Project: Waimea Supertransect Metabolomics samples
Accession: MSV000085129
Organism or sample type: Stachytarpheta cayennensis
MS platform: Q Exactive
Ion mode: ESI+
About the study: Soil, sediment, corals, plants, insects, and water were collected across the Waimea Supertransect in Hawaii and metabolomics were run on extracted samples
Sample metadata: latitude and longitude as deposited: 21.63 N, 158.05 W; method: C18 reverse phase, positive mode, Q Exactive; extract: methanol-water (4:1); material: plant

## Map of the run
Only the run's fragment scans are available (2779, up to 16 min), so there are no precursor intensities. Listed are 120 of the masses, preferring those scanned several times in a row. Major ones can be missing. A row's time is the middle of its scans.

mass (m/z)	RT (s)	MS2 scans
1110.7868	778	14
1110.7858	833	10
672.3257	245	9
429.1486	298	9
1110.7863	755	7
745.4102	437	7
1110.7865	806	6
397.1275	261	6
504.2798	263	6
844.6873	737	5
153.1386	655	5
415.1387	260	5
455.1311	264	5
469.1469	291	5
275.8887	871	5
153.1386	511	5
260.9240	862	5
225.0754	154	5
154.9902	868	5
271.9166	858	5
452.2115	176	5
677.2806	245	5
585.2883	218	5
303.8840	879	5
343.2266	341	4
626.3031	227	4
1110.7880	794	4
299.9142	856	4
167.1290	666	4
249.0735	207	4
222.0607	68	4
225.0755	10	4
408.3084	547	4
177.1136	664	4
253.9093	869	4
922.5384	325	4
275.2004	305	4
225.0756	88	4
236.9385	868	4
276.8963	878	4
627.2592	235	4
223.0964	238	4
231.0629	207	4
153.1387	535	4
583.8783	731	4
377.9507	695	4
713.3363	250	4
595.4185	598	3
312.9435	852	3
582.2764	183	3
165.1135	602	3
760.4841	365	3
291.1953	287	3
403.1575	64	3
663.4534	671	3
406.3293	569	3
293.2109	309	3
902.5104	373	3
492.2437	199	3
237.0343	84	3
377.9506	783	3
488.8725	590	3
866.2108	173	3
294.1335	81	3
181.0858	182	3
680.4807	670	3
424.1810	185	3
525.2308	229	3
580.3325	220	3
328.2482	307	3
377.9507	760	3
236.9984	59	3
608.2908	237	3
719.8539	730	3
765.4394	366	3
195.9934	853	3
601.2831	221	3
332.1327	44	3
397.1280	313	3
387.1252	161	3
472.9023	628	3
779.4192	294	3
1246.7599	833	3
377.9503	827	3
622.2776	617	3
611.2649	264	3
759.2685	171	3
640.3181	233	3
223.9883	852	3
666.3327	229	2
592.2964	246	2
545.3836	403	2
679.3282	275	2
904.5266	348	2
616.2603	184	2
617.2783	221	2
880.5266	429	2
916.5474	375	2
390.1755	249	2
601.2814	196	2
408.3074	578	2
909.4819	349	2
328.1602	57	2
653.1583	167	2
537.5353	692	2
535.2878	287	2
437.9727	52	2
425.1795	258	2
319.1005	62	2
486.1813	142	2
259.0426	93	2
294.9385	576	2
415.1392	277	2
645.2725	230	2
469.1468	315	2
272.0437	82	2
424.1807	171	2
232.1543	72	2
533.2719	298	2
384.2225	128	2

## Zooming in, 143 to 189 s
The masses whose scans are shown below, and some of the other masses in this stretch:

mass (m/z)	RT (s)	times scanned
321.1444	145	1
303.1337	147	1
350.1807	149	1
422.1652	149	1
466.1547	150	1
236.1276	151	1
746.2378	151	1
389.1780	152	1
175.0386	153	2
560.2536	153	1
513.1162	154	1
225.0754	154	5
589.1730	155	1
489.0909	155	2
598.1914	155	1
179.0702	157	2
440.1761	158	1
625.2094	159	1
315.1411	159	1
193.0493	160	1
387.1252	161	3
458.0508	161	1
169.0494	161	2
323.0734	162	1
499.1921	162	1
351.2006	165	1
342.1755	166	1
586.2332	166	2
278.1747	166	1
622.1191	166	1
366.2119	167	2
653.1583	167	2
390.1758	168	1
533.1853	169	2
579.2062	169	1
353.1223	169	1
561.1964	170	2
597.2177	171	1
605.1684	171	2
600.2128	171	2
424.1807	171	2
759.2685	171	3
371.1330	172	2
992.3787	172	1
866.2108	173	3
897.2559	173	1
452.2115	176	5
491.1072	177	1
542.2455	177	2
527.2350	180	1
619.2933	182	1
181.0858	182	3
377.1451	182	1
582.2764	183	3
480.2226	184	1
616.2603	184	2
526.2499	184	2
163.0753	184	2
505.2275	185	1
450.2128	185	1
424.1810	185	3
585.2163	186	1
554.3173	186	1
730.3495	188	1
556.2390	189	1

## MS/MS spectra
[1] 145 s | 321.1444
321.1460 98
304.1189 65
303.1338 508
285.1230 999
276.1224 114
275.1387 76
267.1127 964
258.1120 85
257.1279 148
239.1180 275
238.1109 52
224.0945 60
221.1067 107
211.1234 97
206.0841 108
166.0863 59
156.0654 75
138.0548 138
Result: [M+H]+ of C16H20N2O5; a weak lead is Cc1ncc(CO)c(Cc2nc(C)c(O)c(CO)c2CO)c1O or something close to it. Confidence 0.51. Likely class: Pyridines and derivatives.
Candidates for C16H20N2O5 [M+H]+, with the chance of each: Cc1ncc(CO)c(Cc2nc(C)c(O)c(CO)c2CO)c1O (32%); Cc1ncc(CO)c(CO)c1Oc1c(C)ncc(CO)c1CO (5%); Cc1ncc(Cc2nc(C)c(O)c(CO)c2CO)c(CO)c1O (4%); not listed (59%)
Peak formulas, by exact mass: 138.0548 C7H8NO2+; 156.0654 C7H10NO3+; 166.0863 C9H12NO2+; 206.0841 C14H10N2+•; 211.1234 C14H15N2+; 221.1067 C15H13N2+; 239.1180 C15H15N2O+; 257.1279 C15H17N2O2+; 258.1120 C15H16NO3+; 267.1127 C16H15N2O2+; 275.1387 C15H19N2O3+; 285.1230 C16H17N2O3+; 303.1338 C16H19N2O4+; 304.1189 C16H18NO5+; 321.1460 C16H21N2O5+ (precursor)

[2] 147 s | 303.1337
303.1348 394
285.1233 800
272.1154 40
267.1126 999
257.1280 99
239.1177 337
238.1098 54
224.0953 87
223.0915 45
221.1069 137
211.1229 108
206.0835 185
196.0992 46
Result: Comes out with scan 1, and together they fit one molecule, C16H20N2O5, as [M+H]+ there and [M+H-H2O]+ here. The ion is then C16H19N2O4+.
Peak formulas, by exact mass: 206.0835 C14H10N2+•; 211.1229 C14H15N2+; 221.1069 C15H13N2+; 239.1177 C15H15N2O+; 257.1280 C15H17N2O2+; 267.1126 C16H15N2O2+; 285.1233 C16H17N2O3+; 303.1348 C16H19N2O4+ (precursor)

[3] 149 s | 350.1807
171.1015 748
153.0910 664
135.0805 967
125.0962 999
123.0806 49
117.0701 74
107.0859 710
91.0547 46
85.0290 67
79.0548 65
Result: C15H28NO8+; most likely C15H24O8 as [M+NH4]+. No structure assigned. Confidence 1.00.
Candidates for C15H24O8 [M+NH4]+, with the chance of each: CC1(O)CCC2=CCOC(OC3OC(CO)C(O)C(O)C3O)C21 (13%); CC1=COC(OC2OC(CO)C(O)C(O)C2O)C2C(O)CCC12 (3%); not listed (84%)
Peak formulas, by exact mass: 79.0548 C6H7+; 85.0290 C4H5O2+; 91.0547 C7H7+; 107.0859 C8H11+; 117.0701 C9H9+; 123.0806 C8H11O+; 125.0962 C8H13O+; 135.0805 C9H11O+; 153.0910 C9H13O2+; 171.1015 C9H15O3+

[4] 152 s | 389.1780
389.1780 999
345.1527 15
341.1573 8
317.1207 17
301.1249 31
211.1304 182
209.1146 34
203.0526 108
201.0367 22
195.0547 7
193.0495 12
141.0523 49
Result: C16H30NaO9+; most likely C16H30O9 as [M+Na]+. No structure assigned. Confidence 0.99.
Peak formulas, by exact mass: 141.0523 C5H10NaO3+; 193.0495 C10H9O4+; 201.0367 C6H10NaO6+; 203.0526 C6H12NaO6+; 209.1146 C10H18NaO3+; 211.1304 C10H20NaO3+; 317.1207 C12H22NaO8+; 341.1573 C15H26NaO7+; 345.1527 C14H26NaO8+; 389.1780 C16H30NaO9+ (precursor)

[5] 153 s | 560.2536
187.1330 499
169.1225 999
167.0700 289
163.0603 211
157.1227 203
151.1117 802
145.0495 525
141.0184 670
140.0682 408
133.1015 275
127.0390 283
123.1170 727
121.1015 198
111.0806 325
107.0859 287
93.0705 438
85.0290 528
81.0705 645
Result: C22H42NO15+; most likely C22H38O15 as [M+NH4]+. No structure assigned. Confidence 0.99.
Peak formulas, by exact mass: 81.0705 C6H9+; 85.0290 C4H5O2+; 93.0705 C7H9+; 107.0859 C8H11+; 111.0806 C7H11O+; 121.1015 C9H13+; 123.1170 C9H15+; 127.0390 C6H7O3+; 133.1015 C10H13+; 141.0184 C6H5O4+; 145.0495 C6H9O4+; 151.1117 C10H15O+; 157.1227 C9H17O2+; 163.0603 C6H11O5+; 167.0700 C9H11O3+; 169.1225 C10H17O2+; 187.1330 C10H19O3+

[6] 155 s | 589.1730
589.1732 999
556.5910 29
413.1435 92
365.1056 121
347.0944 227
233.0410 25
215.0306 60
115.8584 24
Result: C23H34NaO16+; most likely C23H34O16 as [M+Na]+. No structure assigned. Confidence 0.99.
Peak formulas, by exact mass: 347.0944 C12H20NaO10+; 365.1056 C12H22NaO11+; 413.1435 C17H26NaO10+; 589.1732 C23H34NaO16+ (precursor)

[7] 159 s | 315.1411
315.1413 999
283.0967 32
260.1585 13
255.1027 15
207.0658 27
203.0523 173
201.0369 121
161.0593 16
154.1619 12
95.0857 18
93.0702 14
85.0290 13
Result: Best ion formula, uncertain: C13H24NaO7+. Confidence 0.74.
Peak formulas, by exact mass: 85.0290 C4H5O2+; 93.0702 C7H9+; 95.0857 C7H11+; 161.0593 C10H9O2+; 201.0369 C6H10NaO6+; 203.0523 C6H12NaO6+; 315.1413 C13H24NaO7+ (precursor)

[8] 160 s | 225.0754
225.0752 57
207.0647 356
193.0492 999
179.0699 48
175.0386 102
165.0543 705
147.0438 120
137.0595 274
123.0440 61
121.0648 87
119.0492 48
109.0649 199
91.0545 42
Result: C11H13O5+; most likely C11H12O5 as [M+H]+. No structure assigned. Confidence 0.86.
Candidates for C11H12O5 [M+H]+, with the chance of each: COC1OC(=O)c2c(O)c(C)c(O)c(C)c21 (in silico) (7%); COC(=O)C1=COC2OCC34OC3CC1C24 (6%); COC(=O)c1c(C)cc(=O)c(O)c(O)c1C (4%); not listed (83%)
Peak formulas, by exact mass: 91.0545 C7H7+; 109.0649 C7H9O+; 119.0492 C8H7O+; 121.0648 C8H9O+; 123.0440 C7H7O2+; 137.0595 C8H9O2+; 147.0438 C9H7O2+; 165.0543 C9H9O3+; 175.0386 C10H7O3+; 179.0699 C10H11O3+; 193.0492 C10H9O4+; 207.0647 C11H11O4+; 225.0752 C11H13O5+ (precursor)

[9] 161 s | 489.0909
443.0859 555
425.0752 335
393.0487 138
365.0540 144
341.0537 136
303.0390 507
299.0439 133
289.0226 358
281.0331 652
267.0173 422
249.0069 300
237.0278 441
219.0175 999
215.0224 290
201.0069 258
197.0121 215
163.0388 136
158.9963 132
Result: Likely metal adduct ion. Confidence 0.58.

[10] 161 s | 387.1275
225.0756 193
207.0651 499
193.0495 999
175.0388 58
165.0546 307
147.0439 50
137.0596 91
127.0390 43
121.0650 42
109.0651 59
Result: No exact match. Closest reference: Dehydrologanin, COC(=O)C1=COC(OC2OC(CO)C(O)C(O)C2O)C2C(C)C(=O)CC12 ([M+H]+ 389.1442), shifted by -2.0157 (-H2). Formula C17H22O10, [M+H]+. The scaffold is a hypothesis.
Peak formulas, by exact mass: 121.0650 C8H9O+; 147.0439 C9H7O2+; 165.0546 C9H9O3+; 175.0388 C10H7O3+; 193.0495 C10H9O4+; 207.0651 C11H11O4+; 225.0756 C11H13O5+

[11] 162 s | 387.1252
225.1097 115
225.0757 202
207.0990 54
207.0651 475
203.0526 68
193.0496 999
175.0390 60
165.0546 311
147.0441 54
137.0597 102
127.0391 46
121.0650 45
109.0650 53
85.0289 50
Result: Tentative formulas, best first: C15H24NaO10+ 0.23. By mass alone: 109.0650 C7H9O+, 85.0289 C4H5O2+.

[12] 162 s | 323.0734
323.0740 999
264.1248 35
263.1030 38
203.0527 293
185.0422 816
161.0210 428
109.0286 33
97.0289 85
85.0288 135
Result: C13H16NaO8+; most likely C13H16O8 as [M+Na]+. No structure assigned. Confidence 0.96. Likely class: Organooxygen compounds.
Candidates for C13H16O8 [M+Na]+, with the chance of each: Benzoic acid + 1O, O-Hex, O=C(O)c1ccccc1OC1OC(CO)C(O)C(O)C1O (10%); glucosyl salicylate, O=C(OC1OC(CO)C(O)C(O)C1O)c1ccccc1O (7%); not listed (83%)
Peak formulas, by exact mass: 85.0288 C4H5O2+; 97.0289 C5H5O2+; 109.0286 C6H5O2+; 161.0210 C7H6NaO3+; 185.0422 C6H10NaO5+; 203.0527 C6H12NaO6+; 323.0740 C13H16NaO8+ (precursor)

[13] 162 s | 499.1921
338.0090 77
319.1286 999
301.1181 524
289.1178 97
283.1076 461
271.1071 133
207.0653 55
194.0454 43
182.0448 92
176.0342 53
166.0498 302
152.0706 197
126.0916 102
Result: C22H31N2O11+; most likely C22H30N2O11 as [M+H]+. No structure assigned. Confidence 0.85.
Peak formulas, by exact mass: 126.0916 C7H12NO+; 152.0706 C8H10NO2+; 166.0498 C8H8NO3+; 176.0342 C9H6NO3+; 182.0448 C8H8NO4+; 194.0454 C9H8NO4+; 207.0653 C11H11O4+; 289.1178 C15H17N2O4+; 301.1181 C16H17N2O4+; 319.1286 C16H19N2O5+

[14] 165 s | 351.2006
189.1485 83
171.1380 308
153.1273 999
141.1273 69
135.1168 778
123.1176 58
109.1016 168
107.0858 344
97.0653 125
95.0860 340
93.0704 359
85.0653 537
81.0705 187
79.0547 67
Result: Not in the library, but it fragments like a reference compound (CC(O)CCC1C(COC2OC(CO)C(O)C(O)C2O)CC(O)CC1(C)C) offset by -42.0470 = -C3H6. Ion C16H31O8+, neutral C16H30O8. Treat the relationship as a lead only.
Peak formulas, by exact mass: 79.0547 C6H7+; 81.0705 C6H9+; 85.0653 C5H9O+; 93.0704 C7H9+; 95.0860 C7H11+; 97.0653 C6H9O+; 107.0858 C8H11+; 109.1016 C8H13+; 123.1176 C9H15+; 135.1168 C10H15+; 141.1273 C9H17O+; 153.1273 C10H17O+; 171.1380 C10H19O2+; 189.1485 C10H21O3+

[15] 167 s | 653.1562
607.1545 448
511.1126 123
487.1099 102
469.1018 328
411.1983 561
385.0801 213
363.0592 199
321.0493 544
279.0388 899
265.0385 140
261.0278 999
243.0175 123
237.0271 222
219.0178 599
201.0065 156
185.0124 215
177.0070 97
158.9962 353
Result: Tentative formulas, best first: C29H34ClN2O11S+ 0.09.

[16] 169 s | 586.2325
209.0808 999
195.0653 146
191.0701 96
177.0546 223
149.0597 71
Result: C23H40NO16+; most likely C23H36O16 as [M+NH4]+. No structure assigned. Confidence 0.82. Likely class: Prenol lipids. This scan alone may not settle the call.
Candidates for C23H36O16 [M+NH4]+, with the chance of each: COC(=O)C1=COC(OC2OC(COC3OC(CO)C(O)C(O)C3O)C(O)C(O)C2O)C2C(C)(O)CCC12O (9%); COC(=O)C1=COC(OC2OC(COC3OC(CO)C(O)C(O)C3O)C(O)C(O)C2O)C2C(C)C(O)CC12O (5%); not listed (86%)
Peak formulas, by exact mass: 149.0597 C9H9O2+; 177.0546 C10H9O3+; 191.0701 C11H11O3+; 195.0653 C10H11O4+; 209.0808 C11H13O4+

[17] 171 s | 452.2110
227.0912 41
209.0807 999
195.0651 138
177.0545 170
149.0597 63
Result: [M+NH4]+ of C19H30O11; a weak lead is 7-O-Ethylmorroniside, CCOC1CC2C(C(=O)OC)=COC(OC3OC(CO)C(O)C(O)C3O)C2C(C)O1 or something close to it. Confidence 0.51. Likely class: Prenol lipids.
Candidates for C19H30O11 [M+NH4]+, with the chance of each: 7-O-Ethylmorroniside, CCOC1CC2C(C(=O)OC)=COC(OC3OC(CO)C(O)C(O)C3O)C2C(C)O1 (36%); Secologanin dimethyl acetal, C=CC1C(OC2OC(CO)C(O)C(O)C2O)OC=C(C(=O)OC)C1CC(OC)OC (4%); CCOC1CC(C)(O)C2C(OC3OC(CO)C(O)C(O)C3O)OC=C(C(=O)OC)C12 (in silico) (4%); CCOC1(C)CC(O)C2C(C(=O)OC)=COC(OC3OC(CO)C(O)C(O)C3O)C21 (in silico) (3%); not listed (53%)
Peak formulas, by exact mass: 149.0597 C9H9O2+; 177.0545 C10H9O3+; 195.0651 C10H11O4+; 209.0807 C11H13O4+; 227.0912 C11H15O5+

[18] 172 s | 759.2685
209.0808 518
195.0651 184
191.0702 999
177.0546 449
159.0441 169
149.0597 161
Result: Tentative formulas, best first: C38H47O14S+ 0.42; C34H47O19+ 0.20.

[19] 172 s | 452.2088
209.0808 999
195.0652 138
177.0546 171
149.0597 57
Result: Best ion formula, uncertain: C17H35NNaO11+. This ion alone may not settle the call. Confidence 0.57.
Peak formulas, by exact mass: 149.0597 C9H9O2+; 177.0546 C10H9O3+; 195.0652 C10H11O4+; 209.0808 C11H13O4+

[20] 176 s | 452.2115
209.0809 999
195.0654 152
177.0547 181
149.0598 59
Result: [M+NH4]+ of C19H30O11; a weak lead is 7-O-Ethylmorroniside, CCOC1CC2C(C(=O)OC)=COC(OC3OC(CO)C(O)C(O)C3O)C2C(C)O1 or something close to it. Confidence 0.51. Likely class: Prenol lipids.
Candidates for C19H30O11 [M+NH4]+, with the chance of each: 7-O-Ethylmorroniside, CCOC1CC2C(C(=O)OC)=COC(OC3OC(CO)C(O)C(O)C3O)C2C(C)O1 (36%); Secologanin dimethyl acetal, C=CC1C(OC2OC(CO)C(O)C(O)C2O)OC=C(C(=O)OC)C1CC(OC)OC (4%); CCOC1CC(C)(O)C2C(OC3OC(CO)C(O)C(O)C3O)OC=C(C(=O)OC)C12 (in silico) (4%); CCOC1(C)CC(O)C2C(C(=O)OC)=COC(OC3OC(CO)C(O)C(O)C3O)C21 (in silico) (3%); not listed (53%)
Peak formulas, by exact mass: 149.0598 C9H9O2+; 177.0547 C10H9O3+; 195.0654 C10H11O4+; 209.0809 C11H13O4+

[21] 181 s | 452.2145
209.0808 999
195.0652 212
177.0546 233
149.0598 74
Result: [M+NH4]+ of C19H30O11; a weak lead is 7-O-Ethylmorroniside, CCOC1CC2C(C(=O)OC)=COC(OC3OC(CO)C(O)C(O)C3O)C2C(C)O1 or something close to it. Confidence 0.51. Likely class: Prenol lipids.
Candidates for C19H30O11 [M+NH4]+, with the chance of each: 7-O-Ethylmorroniside, CCOC1CC2C(C(=O)OC)=COC(OC3OC(CO)C(O)C(O)C3O)C2C(C)O1 (36%); Secologanin dimethyl acetal, C=CC1C(OC2OC(CO)C(O)C(O)C2O)OC=C(C(=O)OC)C1CC(OC)OC (4%); CCOC1CC(C)(O)C2C(OC3OC(CO)C(O)C(O)C3O)OC=C(C(=O)OC)C12 (in silico) (4%); CCOC1(C)CC(O)C2C(C(=O)OC)=COC(OC3OC(CO)C(O)C(O)C3O)C21 (in silico) (3%); not listed (53%)
Peak formulas, by exact mass: 149.0598 C9H9O2+; 177.0546 C10H9O3+; 195.0652 C10H11O4+; 209.0808 C11H13O4+

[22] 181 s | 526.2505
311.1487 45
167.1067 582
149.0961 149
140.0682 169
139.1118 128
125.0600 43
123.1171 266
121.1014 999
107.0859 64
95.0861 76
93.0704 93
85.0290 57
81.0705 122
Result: [M+NH4]+ of C22H36O13; a weak lead is CC(=CCOC1OC(CO)C(O)C(O)C1O)CCC=C(C)C(=O)OC1OC(CO)C(O)C(O)C1O or something close to it. Confidence 0.51.
Candidates for C22H36O13 [M+NH4]+, with the chance of each: CC(=CCOC1OC(CO)C(O)C(O)C1O)CCC=C(C)C(=O)OC1OC(CO)C(O)C(O)C1O (20%); 6-O-Oleuropeoylsucrose, CC(C)(O)C1CC=C(C(=O)OCC2OC(OC3(CO)OC(CO)C(O)C3O)C(O)C(O)C2O)CC1 (3%); not listed (77%)
Peak formulas, by exact mass: 81.0705 C6H9+; 85.0290 C4H5O2+; 93.0704 C7H9+; 95.0861 C7H11+; 107.0859 C8H11+; 121.1014 C9H13+; 123.1171 C9H15+; 125.0600 C7H9O2+; 139.1118 C9H15O+; 149.0961 C10H13O+; 167.1067 C10H15O2+

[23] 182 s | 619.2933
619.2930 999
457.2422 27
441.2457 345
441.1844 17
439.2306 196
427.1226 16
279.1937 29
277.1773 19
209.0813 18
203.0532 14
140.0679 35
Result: C27H48NaO14+; most likely C27H48O14 as [M+Na]+. No structure assigned. Confidence 0.92.
Peak formulas, by exact mass: 203.0532 C6H12NaO6+; 209.0813 C11H13O4+; 277.1773 C15H26NaO3+; 279.1937 C15H28NaO3+; 439.2306 C21H36NaO8+; 441.2457 C21H38NaO8+; 457.2422 C21H38NaO9+; 619.2930 C27H48NaO14+ (precursor)

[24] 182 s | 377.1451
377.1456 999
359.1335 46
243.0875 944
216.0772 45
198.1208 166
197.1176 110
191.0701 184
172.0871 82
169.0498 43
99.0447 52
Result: Level 3: C17H20N4O6 | [M+H]+ | Riboflavin or isomer | Cc1cc2nc3c(O)nc(=O)nc-3n(CC(O)C(O)C(O)CO)c2cc1C. Belongs to Organoheterocyclic compounds / Pteridines and derivatives.
Peak formulas, by exact mass: 99.0447 C5H7O2+; 172.0871 C10H10N3+; 216.0772 C11H10N3O2+; 377.1456 C17H21N4O6+ (precursor)

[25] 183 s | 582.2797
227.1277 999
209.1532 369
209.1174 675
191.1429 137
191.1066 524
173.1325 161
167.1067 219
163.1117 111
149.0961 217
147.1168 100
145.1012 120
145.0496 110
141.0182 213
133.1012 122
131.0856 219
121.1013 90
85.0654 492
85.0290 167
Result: By mass alone: 173.1325 C13H17+, 163.1117 C11H15O+, 149.0961 C10H13O+, 147.1168 C11H15+, 145.1012 C11H13+, 145.0496 C6H9O4+, 133.1012 C10H13+, 131.0856 C10H11+, 121.1013 C9H13+, 85.0654 C5H9O+, 85.0290 C4H5O2+.

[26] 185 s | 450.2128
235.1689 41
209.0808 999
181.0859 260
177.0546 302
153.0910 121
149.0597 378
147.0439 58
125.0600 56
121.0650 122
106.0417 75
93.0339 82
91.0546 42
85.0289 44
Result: C23H32NO8+; most likely C23H28O8 as [M+NH4]+. No structure assigned. Confidence 0.95.
Peak formulas, by exact mass: 85.0289 C4H5O2+; 91.0546 C7H7+; 93.0339 C6H5O+; 121.0650 C8H9O+; 125.0600 C7H9O2+; 147.0439 C9H7O2+; 149.0597 C9H9O2+; 153.0910 C9H13O2+; 177.0546 C10H9O3+; 181.0859 C10H13O3+; 209.0808 C11H13O4+; 235.1689 C15H23O2+

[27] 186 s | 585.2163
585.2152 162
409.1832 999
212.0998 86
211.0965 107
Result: Ion formula C25H38NaO14+; adduct and structure open. This ion alone may not settle the call. Confidence 0.95.
Peak formulas, by exact mass: 211.0965 C11H15O4+; 409.1832 C19H30NaO8+; 585.2152 C25H38NaO14+ (precursor)

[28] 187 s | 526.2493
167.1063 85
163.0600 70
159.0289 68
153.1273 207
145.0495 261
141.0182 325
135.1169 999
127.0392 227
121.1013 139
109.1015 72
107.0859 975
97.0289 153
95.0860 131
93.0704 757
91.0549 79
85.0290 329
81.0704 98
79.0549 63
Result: C22H40NO13+; most likely C22H36O13 as [M+NH4]+. No structure assigned. Confidence 0.97.
Peak formulas, by exact mass: 79.0549 C6H7+; 81.0704 C6H9+; 85.0290 C4H5O2+; 91.0549 C7H7+; 93.0704 C7H9+; 95.0860 C7H11+; 97.0289 C5H5O2+; 107.0859 C8H11+; 109.1015 C8H13+; 121.1013 C9H13+; 127.0392 C6H7O3+; 135.1169 C10H15+; 141.0182 C6H5O4+; 145.0495 C6H9O4+; 153.1273 C10H17O+; 159.0289 C6H7O5+; 163.0600 C6H11O5+; 167.1063 C10H15O2+

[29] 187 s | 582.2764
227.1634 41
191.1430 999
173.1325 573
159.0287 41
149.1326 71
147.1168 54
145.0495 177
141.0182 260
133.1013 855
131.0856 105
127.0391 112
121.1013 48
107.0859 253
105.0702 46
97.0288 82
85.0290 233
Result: C25H44NO14+; most likely C25H40O14 as [M+NH4]+. No structure assigned. Confidence 0.80.
Peak formulas, by exact mass: 85.0290 C4H5O2+; 97.0288 C5H5O2+; 105.0702 C8H9+; 107.0859 C8H11+; 121.1013 C9H13+; 127.0391 C6H7O3+; 131.0856 C10H11+; 133.1013 C10H13+; 141.0182 C6H5O4+; 145.0495 C6H9O4+; 147.1168 C11H15+; 149.1326 C11H17+; 159.0287 C6H7O5+; 173.1325 C13H17+; 191.1430 C13H19O+

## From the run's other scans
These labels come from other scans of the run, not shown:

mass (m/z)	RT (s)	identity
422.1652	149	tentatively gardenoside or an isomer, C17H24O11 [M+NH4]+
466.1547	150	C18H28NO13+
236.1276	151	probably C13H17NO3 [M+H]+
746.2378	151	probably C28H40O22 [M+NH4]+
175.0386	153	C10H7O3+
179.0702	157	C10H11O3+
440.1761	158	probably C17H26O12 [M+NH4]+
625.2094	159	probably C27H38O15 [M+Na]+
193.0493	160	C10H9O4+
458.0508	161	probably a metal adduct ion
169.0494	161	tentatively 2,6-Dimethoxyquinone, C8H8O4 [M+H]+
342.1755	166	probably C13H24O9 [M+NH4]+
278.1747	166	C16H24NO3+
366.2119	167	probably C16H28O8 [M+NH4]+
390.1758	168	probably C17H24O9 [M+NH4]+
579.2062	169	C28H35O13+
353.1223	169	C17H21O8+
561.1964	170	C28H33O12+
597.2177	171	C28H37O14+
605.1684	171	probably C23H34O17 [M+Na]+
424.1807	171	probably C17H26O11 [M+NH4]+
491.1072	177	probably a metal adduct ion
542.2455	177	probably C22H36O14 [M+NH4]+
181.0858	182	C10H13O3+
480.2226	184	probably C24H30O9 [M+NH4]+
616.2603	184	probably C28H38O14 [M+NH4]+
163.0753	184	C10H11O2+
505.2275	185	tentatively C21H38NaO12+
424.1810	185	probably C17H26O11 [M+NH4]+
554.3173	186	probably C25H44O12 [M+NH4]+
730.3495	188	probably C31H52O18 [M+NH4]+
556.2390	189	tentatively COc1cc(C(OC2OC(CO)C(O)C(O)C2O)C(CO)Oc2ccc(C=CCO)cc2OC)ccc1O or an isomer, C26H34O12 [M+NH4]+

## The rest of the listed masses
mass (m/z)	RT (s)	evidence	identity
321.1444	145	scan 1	tentatively Cc1ncc(CO)c(Cc2nc(C)c(O)c(CO)c2CO)c1O or an isomer, C16H20N2O5 [M+H]+
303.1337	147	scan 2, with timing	probably [M+H-H2O]+ of the molecule that gives 321.1444 (tentatively Cc1ncc(CO)c(Cc2nc(C)c(O)c(CO)c2CO)c1O or an isomer)
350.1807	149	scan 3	probably C15H24O8 [M+NH4]+
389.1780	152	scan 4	probably C16H30O9 [M+Na]+
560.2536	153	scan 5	probably C22H38O15 [M+NH4]+
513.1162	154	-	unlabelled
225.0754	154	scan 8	probably C11H12O5 [M+H]+
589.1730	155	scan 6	probably C23H34O16 [M+Na]+
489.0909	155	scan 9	probably a metal adduct ion
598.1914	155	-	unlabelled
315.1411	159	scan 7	tentatively C13H24NaO7+
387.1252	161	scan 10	probably C17H22O10 [M+H]+
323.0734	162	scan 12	probably C13H16O8 [M+Na]+
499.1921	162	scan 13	probably C22H30N2O11 [M+H]+
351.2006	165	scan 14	C16H31O8+
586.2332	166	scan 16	probably C23H36O16 [M+NH4]+
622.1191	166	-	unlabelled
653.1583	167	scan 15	unlabelled
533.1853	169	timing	probably [M+H-2H2O]+ of the molecule that gives 586.2332 (C23H36O16)
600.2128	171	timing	probably [M+NH4]+ of the molecule that gives 605.1684 (C23H34O17)
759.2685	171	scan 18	unlabelled
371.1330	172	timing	probably [M+H-2H2O]+ of the molecule that gives 424.1807 (C17H26O11)
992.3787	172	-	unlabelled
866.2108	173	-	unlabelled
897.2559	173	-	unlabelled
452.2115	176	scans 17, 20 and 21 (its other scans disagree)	tentatively 7-O-Ethylmorroniside or an isomer, C19H30O11 [M+NH4]+
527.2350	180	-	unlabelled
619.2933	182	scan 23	probably C27H48O14 [M+Na]+
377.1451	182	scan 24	tentatively Riboflavin or an isomer, C17H20N4O6 [M+H]+
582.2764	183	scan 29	probably C25H40O14 [M+NH4]+
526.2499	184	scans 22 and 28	tentatively CC(=CCOC1OC(CO)C(O)C(O)C1O)CCC=C(C)C(=O)OC1OC(CO)C(O)C(O)C1O or an isomer, C22H36O13 [M+NH4]+
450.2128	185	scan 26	probably C23H28O8 [M+NH4]+
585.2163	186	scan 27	probably C25H38NaO14+

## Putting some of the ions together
- At 145 s, 2 masses probably come from one molecule, tentatively Cc1ncc(CO)c(Cc2nc(C)c(O)c(CO)c2CO)c1O or an isomer (C16H20N2O5): 321.1444 [M+H]+ and 303.1337 [M+H-H2O]+.
- At 166 s, 2 masses probably come from one molecule, C23H36O16: 586.2332 [M+NH4]+ and 533.1853 [M+H-2H2O]+.
- At 171 s, 2 masses probably come from one molecule, C23H34O17: 605.1684 [M+Na]+ and 600.2128 [M+NH4]+.
- At 171 s, 2 masses probably come from one molecule, C17H26O11: 424.1807 [M+NH4]+ and 371.1330 [M+H-2H2O]+.